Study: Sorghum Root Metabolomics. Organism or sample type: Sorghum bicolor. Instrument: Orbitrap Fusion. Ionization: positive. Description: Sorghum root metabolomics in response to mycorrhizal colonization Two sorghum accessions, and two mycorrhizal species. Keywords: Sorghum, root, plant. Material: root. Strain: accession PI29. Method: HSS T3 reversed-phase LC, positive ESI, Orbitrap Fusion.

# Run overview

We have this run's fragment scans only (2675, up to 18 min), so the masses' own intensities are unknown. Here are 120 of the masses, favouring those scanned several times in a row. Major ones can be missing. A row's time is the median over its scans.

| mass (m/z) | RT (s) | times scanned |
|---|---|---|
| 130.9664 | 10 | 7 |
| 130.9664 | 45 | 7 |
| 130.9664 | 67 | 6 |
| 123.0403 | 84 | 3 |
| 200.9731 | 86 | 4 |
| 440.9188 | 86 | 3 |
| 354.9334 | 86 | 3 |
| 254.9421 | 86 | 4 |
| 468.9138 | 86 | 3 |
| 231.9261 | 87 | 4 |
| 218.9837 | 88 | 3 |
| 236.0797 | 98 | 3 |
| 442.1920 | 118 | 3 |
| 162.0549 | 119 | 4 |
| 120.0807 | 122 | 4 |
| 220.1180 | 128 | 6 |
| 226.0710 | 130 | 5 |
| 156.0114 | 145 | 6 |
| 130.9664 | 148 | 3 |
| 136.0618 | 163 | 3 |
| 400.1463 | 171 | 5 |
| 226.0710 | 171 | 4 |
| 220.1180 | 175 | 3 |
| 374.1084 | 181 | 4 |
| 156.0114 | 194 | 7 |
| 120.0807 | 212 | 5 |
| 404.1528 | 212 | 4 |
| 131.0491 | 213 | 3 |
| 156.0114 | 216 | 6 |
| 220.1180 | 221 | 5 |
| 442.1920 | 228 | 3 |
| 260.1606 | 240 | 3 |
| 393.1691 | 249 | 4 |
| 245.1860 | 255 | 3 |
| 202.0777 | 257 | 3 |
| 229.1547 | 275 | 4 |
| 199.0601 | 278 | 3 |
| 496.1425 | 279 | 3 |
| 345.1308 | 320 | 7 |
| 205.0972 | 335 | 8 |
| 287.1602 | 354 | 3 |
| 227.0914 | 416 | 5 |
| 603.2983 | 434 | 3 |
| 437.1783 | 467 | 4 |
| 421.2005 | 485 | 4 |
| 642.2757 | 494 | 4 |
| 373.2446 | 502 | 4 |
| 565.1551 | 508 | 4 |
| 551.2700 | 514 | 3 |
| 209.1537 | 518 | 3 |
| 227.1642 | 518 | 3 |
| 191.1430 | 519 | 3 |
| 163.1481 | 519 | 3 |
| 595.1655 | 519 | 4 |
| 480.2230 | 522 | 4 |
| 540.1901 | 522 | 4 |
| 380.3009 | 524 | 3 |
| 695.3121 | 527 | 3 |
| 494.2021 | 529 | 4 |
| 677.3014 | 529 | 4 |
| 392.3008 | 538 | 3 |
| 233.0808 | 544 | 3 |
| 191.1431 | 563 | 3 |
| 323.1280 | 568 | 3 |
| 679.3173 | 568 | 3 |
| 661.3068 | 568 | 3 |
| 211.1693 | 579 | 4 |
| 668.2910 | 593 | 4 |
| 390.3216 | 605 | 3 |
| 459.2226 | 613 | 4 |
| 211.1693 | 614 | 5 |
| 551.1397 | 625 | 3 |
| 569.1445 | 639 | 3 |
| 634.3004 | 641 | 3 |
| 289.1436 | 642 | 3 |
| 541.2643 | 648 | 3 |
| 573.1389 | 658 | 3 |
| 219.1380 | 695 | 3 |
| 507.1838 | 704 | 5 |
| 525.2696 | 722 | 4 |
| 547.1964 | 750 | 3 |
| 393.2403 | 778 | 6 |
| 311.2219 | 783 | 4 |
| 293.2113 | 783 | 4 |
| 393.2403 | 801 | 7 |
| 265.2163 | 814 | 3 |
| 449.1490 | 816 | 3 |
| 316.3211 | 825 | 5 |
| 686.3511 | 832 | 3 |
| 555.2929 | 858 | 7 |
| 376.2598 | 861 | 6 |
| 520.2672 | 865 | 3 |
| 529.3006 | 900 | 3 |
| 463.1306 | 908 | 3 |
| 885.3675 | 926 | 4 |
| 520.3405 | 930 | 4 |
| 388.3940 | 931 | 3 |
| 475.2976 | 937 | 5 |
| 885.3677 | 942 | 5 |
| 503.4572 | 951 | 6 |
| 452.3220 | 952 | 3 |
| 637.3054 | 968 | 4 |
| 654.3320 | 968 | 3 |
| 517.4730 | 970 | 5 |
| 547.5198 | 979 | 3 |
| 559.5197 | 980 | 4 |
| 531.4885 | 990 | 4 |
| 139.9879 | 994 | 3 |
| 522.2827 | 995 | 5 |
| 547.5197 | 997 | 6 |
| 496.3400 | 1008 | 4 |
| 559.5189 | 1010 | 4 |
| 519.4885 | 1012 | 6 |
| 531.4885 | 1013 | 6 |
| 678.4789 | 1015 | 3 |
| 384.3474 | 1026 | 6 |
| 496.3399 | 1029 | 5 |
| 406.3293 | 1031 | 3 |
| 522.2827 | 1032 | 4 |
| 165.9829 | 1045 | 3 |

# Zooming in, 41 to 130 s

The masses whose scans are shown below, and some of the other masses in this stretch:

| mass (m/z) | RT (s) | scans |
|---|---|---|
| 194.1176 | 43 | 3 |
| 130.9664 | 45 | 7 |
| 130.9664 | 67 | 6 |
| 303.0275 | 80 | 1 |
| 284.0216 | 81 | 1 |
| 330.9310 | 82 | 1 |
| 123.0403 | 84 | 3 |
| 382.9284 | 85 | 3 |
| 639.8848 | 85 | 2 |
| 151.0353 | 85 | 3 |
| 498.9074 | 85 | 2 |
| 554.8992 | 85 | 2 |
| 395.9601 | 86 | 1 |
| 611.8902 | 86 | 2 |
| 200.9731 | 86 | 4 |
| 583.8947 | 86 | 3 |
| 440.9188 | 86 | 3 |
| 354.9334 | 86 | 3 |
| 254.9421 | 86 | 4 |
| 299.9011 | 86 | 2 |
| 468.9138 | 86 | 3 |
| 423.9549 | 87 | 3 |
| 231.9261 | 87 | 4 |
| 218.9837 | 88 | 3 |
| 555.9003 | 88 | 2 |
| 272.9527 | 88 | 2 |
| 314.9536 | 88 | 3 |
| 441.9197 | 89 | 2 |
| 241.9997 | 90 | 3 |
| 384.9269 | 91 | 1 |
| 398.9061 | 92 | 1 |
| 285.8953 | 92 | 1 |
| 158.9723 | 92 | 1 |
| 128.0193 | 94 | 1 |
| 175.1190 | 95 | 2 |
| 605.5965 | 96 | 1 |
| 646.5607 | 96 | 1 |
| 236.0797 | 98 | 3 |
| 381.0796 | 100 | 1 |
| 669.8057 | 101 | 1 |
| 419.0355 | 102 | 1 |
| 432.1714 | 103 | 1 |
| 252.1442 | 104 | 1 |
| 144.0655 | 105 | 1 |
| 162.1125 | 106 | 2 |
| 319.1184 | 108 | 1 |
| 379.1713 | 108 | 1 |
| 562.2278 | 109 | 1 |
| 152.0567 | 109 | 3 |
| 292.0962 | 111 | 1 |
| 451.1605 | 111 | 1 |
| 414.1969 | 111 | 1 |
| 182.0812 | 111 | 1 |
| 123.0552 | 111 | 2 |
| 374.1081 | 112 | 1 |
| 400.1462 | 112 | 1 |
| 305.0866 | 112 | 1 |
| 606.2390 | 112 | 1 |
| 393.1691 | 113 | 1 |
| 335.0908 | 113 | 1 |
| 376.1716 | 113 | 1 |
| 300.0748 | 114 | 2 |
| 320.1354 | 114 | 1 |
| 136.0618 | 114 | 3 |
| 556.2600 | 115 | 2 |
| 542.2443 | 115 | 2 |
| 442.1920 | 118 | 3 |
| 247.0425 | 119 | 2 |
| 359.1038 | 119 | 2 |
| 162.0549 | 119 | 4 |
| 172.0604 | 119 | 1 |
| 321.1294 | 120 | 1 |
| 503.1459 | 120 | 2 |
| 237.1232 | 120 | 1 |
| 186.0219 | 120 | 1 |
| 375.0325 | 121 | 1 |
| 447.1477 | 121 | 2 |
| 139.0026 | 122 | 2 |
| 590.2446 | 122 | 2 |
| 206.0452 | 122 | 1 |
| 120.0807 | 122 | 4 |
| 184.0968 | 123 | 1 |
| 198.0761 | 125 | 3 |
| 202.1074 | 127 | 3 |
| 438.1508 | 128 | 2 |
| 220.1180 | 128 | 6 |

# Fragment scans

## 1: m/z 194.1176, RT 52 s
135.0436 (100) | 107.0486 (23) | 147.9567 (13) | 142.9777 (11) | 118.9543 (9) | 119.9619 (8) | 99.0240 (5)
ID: Ion formula C11H16NO2+; adduct and structure open. Confidence 0.99.
Peaks:
107.0486 C7H7O+ (loss of C4H9NO)
135.0436 C8H7O2+ (loss of C3H9N)

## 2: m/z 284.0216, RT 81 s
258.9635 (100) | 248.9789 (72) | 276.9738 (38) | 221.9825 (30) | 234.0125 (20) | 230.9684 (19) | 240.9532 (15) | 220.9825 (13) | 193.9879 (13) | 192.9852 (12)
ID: Reads as inorganic or metal-containing ion. Confidence 0.80.

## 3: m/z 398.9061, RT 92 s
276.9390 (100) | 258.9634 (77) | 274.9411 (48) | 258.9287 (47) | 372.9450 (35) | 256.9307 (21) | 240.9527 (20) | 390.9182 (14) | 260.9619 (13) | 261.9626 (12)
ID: Reads as inorganic or metal-containing ion. Confidence 0.65.

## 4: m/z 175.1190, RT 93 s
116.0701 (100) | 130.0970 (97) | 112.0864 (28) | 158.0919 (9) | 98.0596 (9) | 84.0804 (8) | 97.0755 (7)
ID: [M+H]+ of C6H14N4O2: Arginine, NC(N)=NCCCC(N)C(=O)O. Confidence 0.91. Class: Carboxylic acids and derivatives.
Ranked candidates for C6H14N4O2 [M+H]+:
Arginine, NC(N)=NCCCC(N)C(=O)O: 0.91
not listed: 0.09
Peaks:
84.0804 C5H10N+ (loss of CH5N3O2)
97.0755 C5H9N2+ (loss of CH6N2O2)
98.0596 C5H8NO+ (loss of CH7N3O)
112.0864 C5H10N3+ (loss of CH5NO2)
116.0701 C5H10NO2+ (loss of CH5N3)
130.0970 C5H12N3O+ (loss of CH3NO)
158.0919 C6H12N3O2+ (loss of NH3)

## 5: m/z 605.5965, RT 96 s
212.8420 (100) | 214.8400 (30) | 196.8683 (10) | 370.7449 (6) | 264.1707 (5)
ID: Reads as inorganic or metal-containing ion. Confidence 0.65.

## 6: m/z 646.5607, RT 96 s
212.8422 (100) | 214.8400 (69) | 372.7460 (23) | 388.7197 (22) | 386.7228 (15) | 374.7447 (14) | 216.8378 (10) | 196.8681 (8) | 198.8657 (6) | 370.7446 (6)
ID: Reads as inorganic or metal-containing ion. Confidence 0.65.

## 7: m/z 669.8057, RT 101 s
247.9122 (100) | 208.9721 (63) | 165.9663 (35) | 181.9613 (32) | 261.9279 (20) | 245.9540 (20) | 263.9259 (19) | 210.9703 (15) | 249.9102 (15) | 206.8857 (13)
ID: Reads as inorganic or metal-containing ion. Confidence 0.65.

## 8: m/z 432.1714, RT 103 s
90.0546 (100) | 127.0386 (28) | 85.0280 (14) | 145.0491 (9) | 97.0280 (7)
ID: Best ion formula, uncertain: C15H30NO13+. This ion alone may not settle the call. Confidence 0.74.
Peaks:
85.0280 C4H5O2+
90.0546 C3H8NO2+
97.0280 C5H5O2+
127.0386 C6H7O3+
145.0491 C6H9O4+

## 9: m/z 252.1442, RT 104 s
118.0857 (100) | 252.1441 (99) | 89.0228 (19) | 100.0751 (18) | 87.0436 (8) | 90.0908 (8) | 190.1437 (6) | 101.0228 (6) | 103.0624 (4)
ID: Best ion formula, uncertain: C10H22NO6+. Confidence 0.60.
Peaks:
87.0436 C4H7O2+
89.0228 C3H5O3+
90.0908 C4H12NO+
100.0751 C5H10NO+
101.0228 C4H5O3+
118.0857 C5H12NO2+
190.1437 C9H20NO3+ (loss of CH2O3)
252.1441 precursor

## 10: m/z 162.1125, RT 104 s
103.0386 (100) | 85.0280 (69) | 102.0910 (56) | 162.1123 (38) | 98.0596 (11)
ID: Ion formula C7H16NO3+; adduct and structure open. Confidence 1.00. Class: Organonitrogen compounds.
Peaks:
85.0280 C4H5O2+
98.0596 C5H8NO+
102.0910 C5H12NO+ (loss of C2H4O2)
103.0386 C4H7O3+ (loss of C3H9N)
162.1123 precursor

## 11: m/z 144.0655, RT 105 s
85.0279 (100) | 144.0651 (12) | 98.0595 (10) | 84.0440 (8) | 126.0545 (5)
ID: Ion formula C6H10NO3+; adduct and structure open. Confidence 0.99.
Peaks:
84.0440 C4H6NO+ (loss of C2H4O2)
85.0279 C4H5O2+ (loss of C2H5NO)
98.0595 C5H8NO+ (loss of CH2O2)
126.0545 C6H8NO2+ (loss of H2O)
144.0651 precursor

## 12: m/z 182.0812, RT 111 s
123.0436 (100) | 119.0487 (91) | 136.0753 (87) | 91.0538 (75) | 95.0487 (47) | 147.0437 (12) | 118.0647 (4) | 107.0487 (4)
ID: Putatively Tyrosine (C9H11NO3, [M+H]+): NC(Cc1ccc(O)cc1)C(=O)O. Class: Organic acids and derivatives > Carboxylic acids and derivatives.
Peaks:
91.0538 C7H7+ benzyl/tropylium
95.0487 C6H7O+ (loss of C3H5NO2)
118.0647 C8H8N+ (loss of CH2O2 + H2O)
119.0487 C8H7O+ (loss of CH5NO2)
123.0436 C7H7O2+ (loss of C2H5NO)
136.0753 C8H10NO+ tyrosine immonium
147.0437 C9H7O2+ (loss of H2O + NH3)

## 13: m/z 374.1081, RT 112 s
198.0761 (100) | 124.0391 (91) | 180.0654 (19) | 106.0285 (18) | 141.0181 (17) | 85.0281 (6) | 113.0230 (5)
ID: C15H20NO10+; most likely C15H19NO10 as [M+H]+. No structure assigned. Confidence 0.97. Class: Organooxygen compounds.
Ranked candidates for C15H19NO10 [M+H]+:
O=C(OCC(O)COC1OC(C(=O)O)C(O)C(O)C1O)c1cccnc1 (in silico): 0.15
O=C(OCC(CO)OC1OC(C(=O)O)C(O)C(O)C1O)c1cccnc1 (in silico): 0.06
not listed: 0.79
Peaks:
85.0281 C4H5O2+
106.0285 C6H4NO+
113.0230 C5H5O3+
124.0391 C6H6NO2+
141.0181 C6H5O4+
180.0654 C9H10NO3+
198.0761 C9H12NO4+

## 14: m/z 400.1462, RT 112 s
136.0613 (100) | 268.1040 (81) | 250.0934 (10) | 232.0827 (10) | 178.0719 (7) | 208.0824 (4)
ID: C15H22N5O8+; most likely C15H21N5O8 as [M+H]+. No structure assigned. Confidence 0.99.
Ranked candidates for C15H21N5O8 [M+H]+:
OCC1OC(Nc2ncnc3c2ncn3C2OC(CO)C(O)C2O)C(O)C1O: 0.08
Nc1ncnc2c1ncn2C1OC(COC2OC(CO)C(O)C2O)C(O)C1O: 0.04
not listed: 0.88
Peaks:
136.0613 C5H6N5+
178.0719 C7H8N5O+
208.0824 C8H10N5O2+
232.0827 C10H10N5O2+
250.0934 C10H12N5O3+
268.1040 C10H14N5O4+

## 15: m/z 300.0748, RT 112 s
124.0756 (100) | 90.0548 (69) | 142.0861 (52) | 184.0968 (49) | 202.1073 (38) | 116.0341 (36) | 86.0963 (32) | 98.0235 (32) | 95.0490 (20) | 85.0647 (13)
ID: C9H18NO8S+; most likely C9H17NO8S as [M+H]+. No structure assigned. Confidence 0.99. Class: Carboxylic acids and derivatives.
Ranked candidates for C9H17NO8S [M+H]+:
CC(C)(COS(=O)(=O)O)C(O)C(=O)NCCC(=O)O (in silico): 0.14
CC(C)(CO)C(OS(=O)(=O)O)C(=O)NCCC(=O)O (in silico): 0.04
CC(C)(CO)C(O)C(=O)NCCC(=O)OS(=O)(=O)O: 0.03
not listed: 0.79
Peaks:
85.0647 C5H9O+
86.0963 C5H12N+
90.0548 C3H8NO2+
95.0490 C6H7O+
98.0235 C4H4NO2+
116.0341 C4H6NO3+
124.0756 C7H10NO+
142.0861 C7H12NO2+
202.1073 C9H16NO4+ (loss of H2O4S)

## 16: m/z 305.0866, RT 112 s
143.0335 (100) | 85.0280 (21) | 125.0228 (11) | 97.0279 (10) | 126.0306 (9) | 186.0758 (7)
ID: C12H17O9+; most likely C12H16O9 as [M+H]+. No structure assigned. Confidence 0.97.
Ranked candidates for C12H16O9 [M+H]+:
O=c1cc(COC2OC(CO)C(O)C(O)C2O)occ1O: 0.45
O=c1cc(CO)occ1OC1OC(CO)C(O)C(O)C1O: 0.04
not listed: 0.51
Peaks:
85.0280 C4H5O2+
97.0279 C5H5O2+
125.0228 C6H5O3+
143.0335 C6H7O4+

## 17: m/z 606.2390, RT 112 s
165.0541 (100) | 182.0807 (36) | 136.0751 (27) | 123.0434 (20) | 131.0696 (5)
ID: Best ion formula, uncertain: C26H40NO15+. Confidence 0.79.
Peaks:
123.0434 C7H7O2+
131.0696 C6H11O3+
136.0751 C8H10NO+
165.0541 C9H9O3+
182.0807 C9H12NO3+

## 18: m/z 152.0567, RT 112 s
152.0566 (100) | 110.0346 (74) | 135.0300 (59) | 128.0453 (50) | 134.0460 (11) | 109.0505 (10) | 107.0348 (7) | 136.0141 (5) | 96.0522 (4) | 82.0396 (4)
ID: C5H5N5O, seen as [M+H]+. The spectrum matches guanine, Nc1nc(=O)c2[nH]cnc2[nH]1 (MSI level 2). (Imidazopyrimidines).
Peaks:
109.0505 C4H5N4+ (loss of HNCO)
110.0346 C4H4N3O+ (loss of CH2N2)
134.0460 C5H4N5+ (loss of H2O)
135.0300 C5H3N4O+ (loss of NH3)
152.0566 precursor

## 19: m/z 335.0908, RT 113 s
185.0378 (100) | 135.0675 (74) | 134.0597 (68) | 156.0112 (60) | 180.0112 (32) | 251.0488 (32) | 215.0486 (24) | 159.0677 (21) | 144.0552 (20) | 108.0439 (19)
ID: Best ion formula, uncertain: C12H19N2O7S+. Confidence 0.58.
Ranked candidates for C12H18N2O7S [M+H]+:
NS(=O)(=O)c1ccc(NC2OC(CO)C(O)C(O)C2O)cc1: 0.39
not listed: 0.61
Peaks:
108.0439 C6H6NO+
134.0597 C8H8NO+
135.0675 C8H9NO+•
156.0112 C6H6NO2S+
159.0677 C10H9NO+•
180.0112 C8H6NO2S+
185.0378 C7H9N2O2S+
215.0486 C8H11N2O3S+

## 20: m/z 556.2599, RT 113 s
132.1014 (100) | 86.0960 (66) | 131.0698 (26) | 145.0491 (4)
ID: Best ion formula, uncertain: C23H42NO14+. Confidence 0.81.
Peaks:
86.0960 C5H12N+
131.0698 C6H11O3+
132.1014 C6H14NO2+
145.0491 C6H9O4+

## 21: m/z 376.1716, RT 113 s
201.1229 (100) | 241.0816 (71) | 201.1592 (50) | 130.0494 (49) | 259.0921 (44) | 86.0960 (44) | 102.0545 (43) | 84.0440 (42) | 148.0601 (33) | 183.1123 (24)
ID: C15H26N3O8+; most likely C15H25N3O8 as [M+H]+. No structure assigned. Confidence 0.76.
Ranked candidates for C15H25N3O8 [M+H]+:
Val-Glu-Glu, CC(C)C(N)C(=O)NC(CCC(=O)O)C(=O)NC(CCC(=O)O)C(=O)O: 0.14
Leu-Asp-Glu, CC(C)CC(N)C(=O)NC(CC(=O)O)C(=O)NC(CCC(=O)O)C(=O)O: 0.12
Asp-Leu-Glu, CC(C)CC(NC(=O)C(N)CC(=O)O)C(=O)NC(CCC(=O)O)C(=O)O: 0.07
Glu-Leu-Asp, CC(C)CC(NC(=O)C(N)CCC(=O)O)C(=O)NC(CC(=O)O)C(=O)O: 0.07
Asp-Ile-Glu, CCC(C)C(NC(=O)C(N)CC(=O)O)C(=O)NC(CCC(=O)O)C(=O)O: 0.06
not listed: 0.54
Peaks:
84.0440 C4H6NO+
86.0960 C5H12N+
102.0545 C4H8NO2+
130.0494 C5H8NO3+
148.0601 C5H10NO4+
183.1123 C9H15N2O2+
201.1229 C9H17N2O3+
201.1592 C10H21N2O2+
241.0816 C10H13N2O5+
259.0921 C10H15N2O6+

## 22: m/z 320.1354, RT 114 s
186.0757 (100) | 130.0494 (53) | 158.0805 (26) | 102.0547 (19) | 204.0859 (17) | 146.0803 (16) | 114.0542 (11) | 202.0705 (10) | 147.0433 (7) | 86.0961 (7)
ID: Fragments with one fitting formula: 158.0805 C7H12NO3+, 146.0803 C6H12NO3+, 130.0494 C5H8NO3+, 114.0542 C5H8NO2+, 102.0547 C4H8NO2+, 86.0961 C5H12N+. No formula scored well. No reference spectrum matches.

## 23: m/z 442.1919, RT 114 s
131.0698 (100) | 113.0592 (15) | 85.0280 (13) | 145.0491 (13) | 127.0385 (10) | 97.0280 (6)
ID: C17H32NO12+; most likely C17H28O12 as [M+NH4]+. No structure assigned. Confidence 0.99.
Peaks:
85.0280 C4H5O2+
97.0280 C5H5O2+
113.0592 C6H9O2+
127.0385 C6H7O3+
131.0698 C6H11O3+
145.0491 C6H9O4+

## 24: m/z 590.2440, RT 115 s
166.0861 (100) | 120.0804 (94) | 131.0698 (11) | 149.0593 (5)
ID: Ion formula C26H40NO14+; adduct and structure open. Confidence 0.99. Class: Carboxylic acids and derivatives.
Peaks:
120.0804 C8H10N+
131.0698 C6H11O3+
149.0593 C9H9O2+
166.0861 C9H12NO2+

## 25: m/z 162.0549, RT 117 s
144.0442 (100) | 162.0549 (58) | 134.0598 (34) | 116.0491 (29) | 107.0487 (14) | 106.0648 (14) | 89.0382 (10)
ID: C9H8NO2+; most likely C9H7NO2 as [M+H]+. No structure assigned. Confidence 0.94.
Ranked candidates for C9H7NO2 [M+H]+:
2,4-Quinolinediol, Oc1cc(O)c2ccccc2n1: 0.10
2,8-Quinolinediol, O=c1ccc2cccc(O)c2[nH]1: 0.06
quinoline-2,6-diol, Oc1ccc2nc(O)ccc2c1: 0.04
7-hydroxy-1H-quinolin-2-one, O=c1ccc2ccc(O)cc2[nH]1: 0.04
not listed: 0.76
Peaks:
89.0382 C7H5+ (loss of C2H3NO2)
106.0648 C7H8N+ (loss of C2O2)
107.0487 C7H7O+ (loss of C2HNO)
116.0491 C8H6N+ (loss of CH2O2)
134.0598 C8H8NO+ (loss of CO)
144.0442 C9H6NO+ (loss of H2O)
162.0549 precursor

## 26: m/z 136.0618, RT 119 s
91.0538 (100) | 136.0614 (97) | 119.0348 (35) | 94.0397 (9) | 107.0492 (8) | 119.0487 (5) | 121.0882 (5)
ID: Ion formula C5H6N5+; adduct and structure open.

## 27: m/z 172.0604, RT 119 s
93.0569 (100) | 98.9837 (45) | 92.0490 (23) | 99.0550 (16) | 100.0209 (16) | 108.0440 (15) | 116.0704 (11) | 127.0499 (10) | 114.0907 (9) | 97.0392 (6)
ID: C7H10NO4+; most likely C7H9NO4 as [M+H]+. No structure assigned. Confidence 0.77.
Peaks:
92.0490 C6H6N+ (loss of CH4O4)
93.0569 C6H7N+•
108.0440 C6H6NO+ (loss of CH2O2 + H2O)
116.0704 C5H10NO2+ (loss of C2O2)

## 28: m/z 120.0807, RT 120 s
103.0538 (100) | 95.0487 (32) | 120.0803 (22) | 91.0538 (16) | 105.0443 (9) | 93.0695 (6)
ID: Ion formula C8H10N+; adduct and structure open. May be an in-source fragment. Confidence 1.00.
Peaks:
91.0538 C7H7+ (loss of CH3N)
93.0695 C7H9+ (loss of HCN)
103.0538 C8H7+ (loss of NH3)
120.0803 precursor

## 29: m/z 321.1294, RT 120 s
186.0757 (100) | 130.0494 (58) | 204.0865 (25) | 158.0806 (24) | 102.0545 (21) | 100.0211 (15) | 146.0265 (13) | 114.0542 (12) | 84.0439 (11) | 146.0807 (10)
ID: C12H21N2O8+; most likely C12H20N2O8 as [M+H]+. No structure assigned. Confidence 0.95. Class: Carboxylic acids and derivatives.
Ranked candidates for C12H20N2O8 [M+H]+:
3-epi-3-hydroxy-2'-deoxymugineic acid, O=C(O)C(O)CCNC(CCN1CC(O)C1C(=O)O)C(=O)O: 0.14
not listed: 0.86
Peaks:
84.0439 C4H6NO+
102.0545 C4H8NO2+
114.0542 C5H8NO2+
130.0494 C5H8NO3+
146.0807 C6H12NO3+
158.0806 C7H12NO3+
186.0757 C8H12NO4+
204.0865 C8H14NO5+

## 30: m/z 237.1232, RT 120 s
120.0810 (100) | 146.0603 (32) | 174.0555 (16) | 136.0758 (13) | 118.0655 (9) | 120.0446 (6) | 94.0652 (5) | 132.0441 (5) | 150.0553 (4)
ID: C12H17N2O3+; most likely C12H16N2O3 as [M+H]+. No structure assigned. Confidence 0.89. Class: Carboxylic acids and derivatives.
Ranked candidates for C12H16N2O3 [M+H]+:
2-(ethylcarbamoylamino)-3-phenylpropanoic acid, CCNC(=O)NC(Cc1ccccc1)C(=O)O: 0.14
Ala-phe, CC(N)C(=O)NC(Cc1ccccc1)C(=O)O: 0.11
beta-Ala-Phe, NCCC(=O)NC(Cc1ccccc1)C(=O)O: 0.05
not listed: 0.70
Peaks:
94.0652 C6H8N+
118.0655 C8H8N+
120.0446 C7H6NO+
120.0810 C8H10N+
132.0441 C8H6NO+
136.0758 C8H10NO+
146.0603 C9H8NO+ (loss of C3H9NO2)
150.0553 C8H8NO2+ (loss of C4H9NO)

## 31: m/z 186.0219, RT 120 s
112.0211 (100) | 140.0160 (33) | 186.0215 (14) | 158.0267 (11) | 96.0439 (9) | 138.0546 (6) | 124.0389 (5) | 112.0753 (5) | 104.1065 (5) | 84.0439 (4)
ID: Ion formula C7H8NO3S+; adduct and structure open. Confidence 1.00. Class: Carboxylic acids and derivatives.
Ranked candidates:
O=C(O)CCC(=O)NC(CS)C(=O)O as [M+H-2H2O]+ (in silico): 0.16
2-(2,5-dioxopyrrolidin-1-yl)-3-sulfanylpropanoic acid, O=C(O)C(CS)N1C(=O)CCC1=O as [M+H-H2O]+: 0.04
not listed: 0.80
Peaks:
84.0439 C4H6NO+
96.0439 C5H6NO+ (loss of C2H2O2S)
112.0211 C5H6NS+ (loss of C2H2O3)
124.0389 C6H6NO2+ (loss of CH2OS)
138.0546 C7H8NO2+ (loss of OS)
140.0160 C6H6NOS+ (loss of CH2O2)
158.0267 C6H8NO2S+ (loss of CO)
186.0215 precursor

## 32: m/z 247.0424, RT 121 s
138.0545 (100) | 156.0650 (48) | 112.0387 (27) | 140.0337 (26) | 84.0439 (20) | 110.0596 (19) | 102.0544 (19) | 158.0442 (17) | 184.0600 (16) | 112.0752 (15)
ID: Fragments with one fitting formula: 140.0337 C6H6NO3+, 112.0387 C5H6NO2+, 84.0439 C4H6NO+. Commonly read as 84.0439 (glutamate or glutamine fragment), though other structures fit. No formula scored well. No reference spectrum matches.

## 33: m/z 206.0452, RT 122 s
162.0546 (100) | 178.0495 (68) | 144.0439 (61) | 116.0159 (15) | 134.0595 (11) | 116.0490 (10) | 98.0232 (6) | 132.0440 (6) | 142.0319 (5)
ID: C10H8NO4+; most likely C10H7NO4 as [M+H]+. No structure assigned. Confidence 0.95. Class: Quinolines and derivatives.
Peaks:
98.0232 C4H4NO2+
116.0490 C8H6N+ (loss of C2H2O4)
132.0440 C8H6NO+ (loss of C2H2O3)
134.0595 C8H8NO+ (loss of C2O3)
144.0439 C9H6NO+ (loss of CH2O3)
162.0546 C9H8NO2+ (loss of CO2)
178.0495 C9H8NO3+ (loss of CO)

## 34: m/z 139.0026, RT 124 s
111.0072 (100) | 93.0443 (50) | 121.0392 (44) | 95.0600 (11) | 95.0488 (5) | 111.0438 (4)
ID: Ion formula C6H3O4+; adduct and structure open. Some main peaks are unassigned, so the spectrum may be mixed.

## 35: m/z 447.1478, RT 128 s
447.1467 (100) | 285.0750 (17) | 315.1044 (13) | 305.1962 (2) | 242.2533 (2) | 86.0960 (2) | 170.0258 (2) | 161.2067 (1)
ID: This mass peaks at the same time as that of scan 23, and the two masses fit one molecule, C17H28O12, as [M+NH4]+ there and [M+Na]+ here. The ion is then C17H28NaO12+.

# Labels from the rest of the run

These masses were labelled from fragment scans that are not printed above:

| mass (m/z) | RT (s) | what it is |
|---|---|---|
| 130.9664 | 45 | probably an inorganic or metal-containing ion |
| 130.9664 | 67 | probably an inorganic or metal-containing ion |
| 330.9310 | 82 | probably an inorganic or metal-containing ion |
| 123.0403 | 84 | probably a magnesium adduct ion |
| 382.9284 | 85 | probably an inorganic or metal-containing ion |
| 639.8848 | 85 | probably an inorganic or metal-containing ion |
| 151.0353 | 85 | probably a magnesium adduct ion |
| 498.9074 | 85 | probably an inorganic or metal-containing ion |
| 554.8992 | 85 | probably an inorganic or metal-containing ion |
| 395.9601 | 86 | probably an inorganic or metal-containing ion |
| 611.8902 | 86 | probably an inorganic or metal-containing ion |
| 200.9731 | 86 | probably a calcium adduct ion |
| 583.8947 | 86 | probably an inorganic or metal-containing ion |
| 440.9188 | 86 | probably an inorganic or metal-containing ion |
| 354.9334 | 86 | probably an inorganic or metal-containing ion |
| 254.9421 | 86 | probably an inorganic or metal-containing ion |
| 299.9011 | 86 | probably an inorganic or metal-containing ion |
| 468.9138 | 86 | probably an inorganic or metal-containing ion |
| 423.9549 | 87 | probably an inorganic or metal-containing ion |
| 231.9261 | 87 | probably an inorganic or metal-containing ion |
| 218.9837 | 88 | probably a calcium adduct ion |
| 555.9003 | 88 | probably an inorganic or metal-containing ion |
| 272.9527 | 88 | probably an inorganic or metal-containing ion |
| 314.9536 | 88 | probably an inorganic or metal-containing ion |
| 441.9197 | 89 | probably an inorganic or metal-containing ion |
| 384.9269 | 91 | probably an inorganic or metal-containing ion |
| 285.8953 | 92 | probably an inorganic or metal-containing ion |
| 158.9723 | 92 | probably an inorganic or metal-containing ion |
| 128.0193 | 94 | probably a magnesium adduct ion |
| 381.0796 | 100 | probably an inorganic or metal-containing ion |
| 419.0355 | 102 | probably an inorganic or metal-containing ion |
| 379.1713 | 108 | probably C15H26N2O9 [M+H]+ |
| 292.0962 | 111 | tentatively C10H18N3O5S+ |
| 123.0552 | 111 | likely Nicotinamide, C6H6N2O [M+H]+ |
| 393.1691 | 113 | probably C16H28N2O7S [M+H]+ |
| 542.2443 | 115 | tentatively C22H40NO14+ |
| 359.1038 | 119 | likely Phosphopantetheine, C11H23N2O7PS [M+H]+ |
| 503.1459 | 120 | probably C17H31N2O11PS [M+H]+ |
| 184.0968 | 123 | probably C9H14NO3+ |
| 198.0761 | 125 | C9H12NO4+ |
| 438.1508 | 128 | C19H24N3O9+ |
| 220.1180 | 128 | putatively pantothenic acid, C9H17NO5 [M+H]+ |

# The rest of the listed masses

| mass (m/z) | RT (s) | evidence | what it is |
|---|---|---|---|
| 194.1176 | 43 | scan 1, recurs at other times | C11H16NO2+ (perhaps background, or a peak's tail) |
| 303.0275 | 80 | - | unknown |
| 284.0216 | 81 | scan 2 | probably an inorganic or metal-containing ion |
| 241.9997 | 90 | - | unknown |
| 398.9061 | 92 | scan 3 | probably an inorganic or metal-containing ion |
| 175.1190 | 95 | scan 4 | Arginine, C6H14N4O2 [M+H]+ |
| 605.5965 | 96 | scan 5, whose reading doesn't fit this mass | unknown |
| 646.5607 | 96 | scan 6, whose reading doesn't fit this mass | unknown |
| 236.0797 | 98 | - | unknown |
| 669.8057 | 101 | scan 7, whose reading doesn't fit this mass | unknown |
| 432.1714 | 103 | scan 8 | tentatively C15H30NO13+ |
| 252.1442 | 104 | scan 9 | tentatively C10H22NO6+ |
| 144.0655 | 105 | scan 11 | C6H10NO3+ |
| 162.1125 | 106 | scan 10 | C7H16NO3+ |
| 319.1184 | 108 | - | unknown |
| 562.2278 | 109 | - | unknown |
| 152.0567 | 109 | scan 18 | putatively guanine, C5H5N5O [M+H]+ |
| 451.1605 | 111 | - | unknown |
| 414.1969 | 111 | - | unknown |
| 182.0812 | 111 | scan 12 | putatively Tyrosine, C9H11NO3 [M+H]+ |
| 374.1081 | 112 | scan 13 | probably C15H19NO10 [M+H]+ |
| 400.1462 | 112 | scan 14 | probably C15H21N5O8 [M+H]+ |
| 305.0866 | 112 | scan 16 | probably C12H16O9 [M+H]+ |
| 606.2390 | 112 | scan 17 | tentatively C26H40NO15+ |
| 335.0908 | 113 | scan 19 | tentatively C12H19N2O7S+ |
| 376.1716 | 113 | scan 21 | probably C15H25N3O8 [M+H]+ |
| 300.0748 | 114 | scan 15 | probably C9H17NO8S [M+H]+ |
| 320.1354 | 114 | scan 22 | unknown |
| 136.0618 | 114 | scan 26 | probably C5H6N5+ |
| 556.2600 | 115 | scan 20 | tentatively C23H42NO14+ |
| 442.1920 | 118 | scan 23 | probably C17H28O12 [M+NH4]+ |
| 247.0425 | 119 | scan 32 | unknown |
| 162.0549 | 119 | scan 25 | probably C9H7NO2 [M+H]+ |
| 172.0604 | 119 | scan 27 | probably C7H9NO4 [M+H]+ |
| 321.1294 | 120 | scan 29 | probably C12H20N2O8 [M+H]+ |
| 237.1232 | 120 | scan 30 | probably C12H16N2O3 [M+H]+ |
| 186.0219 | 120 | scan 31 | C7H8NO3S+ |
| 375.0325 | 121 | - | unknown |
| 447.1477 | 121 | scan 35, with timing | probably [M+Na]+ of the molecule that gives 442.1920 (C17H28O12) |
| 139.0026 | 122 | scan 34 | probably C6H3O4+ (the spectrum may be mixed) |
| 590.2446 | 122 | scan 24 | C26H40NO14+ |
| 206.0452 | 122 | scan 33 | probably C10H7NO4 [M+H]+ |
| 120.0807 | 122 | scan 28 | C8H10N+ |
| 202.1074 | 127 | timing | probably [M+H-H2O]+ of the molecule that gives 220.1180 (putatively pantothenic acid) |

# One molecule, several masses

- At 118 s, 2 masses probably come from one molecule, C17H28O12: 442.1920 [M+NH4]+ and 447.1477 [M+Na]+.
- At 128 s, 2 masses probably come from one molecule, putatively pantothenic acid (C9H17NO5): 220.1180 [M+H]+ and 202.1074 [M+H-H2O]+.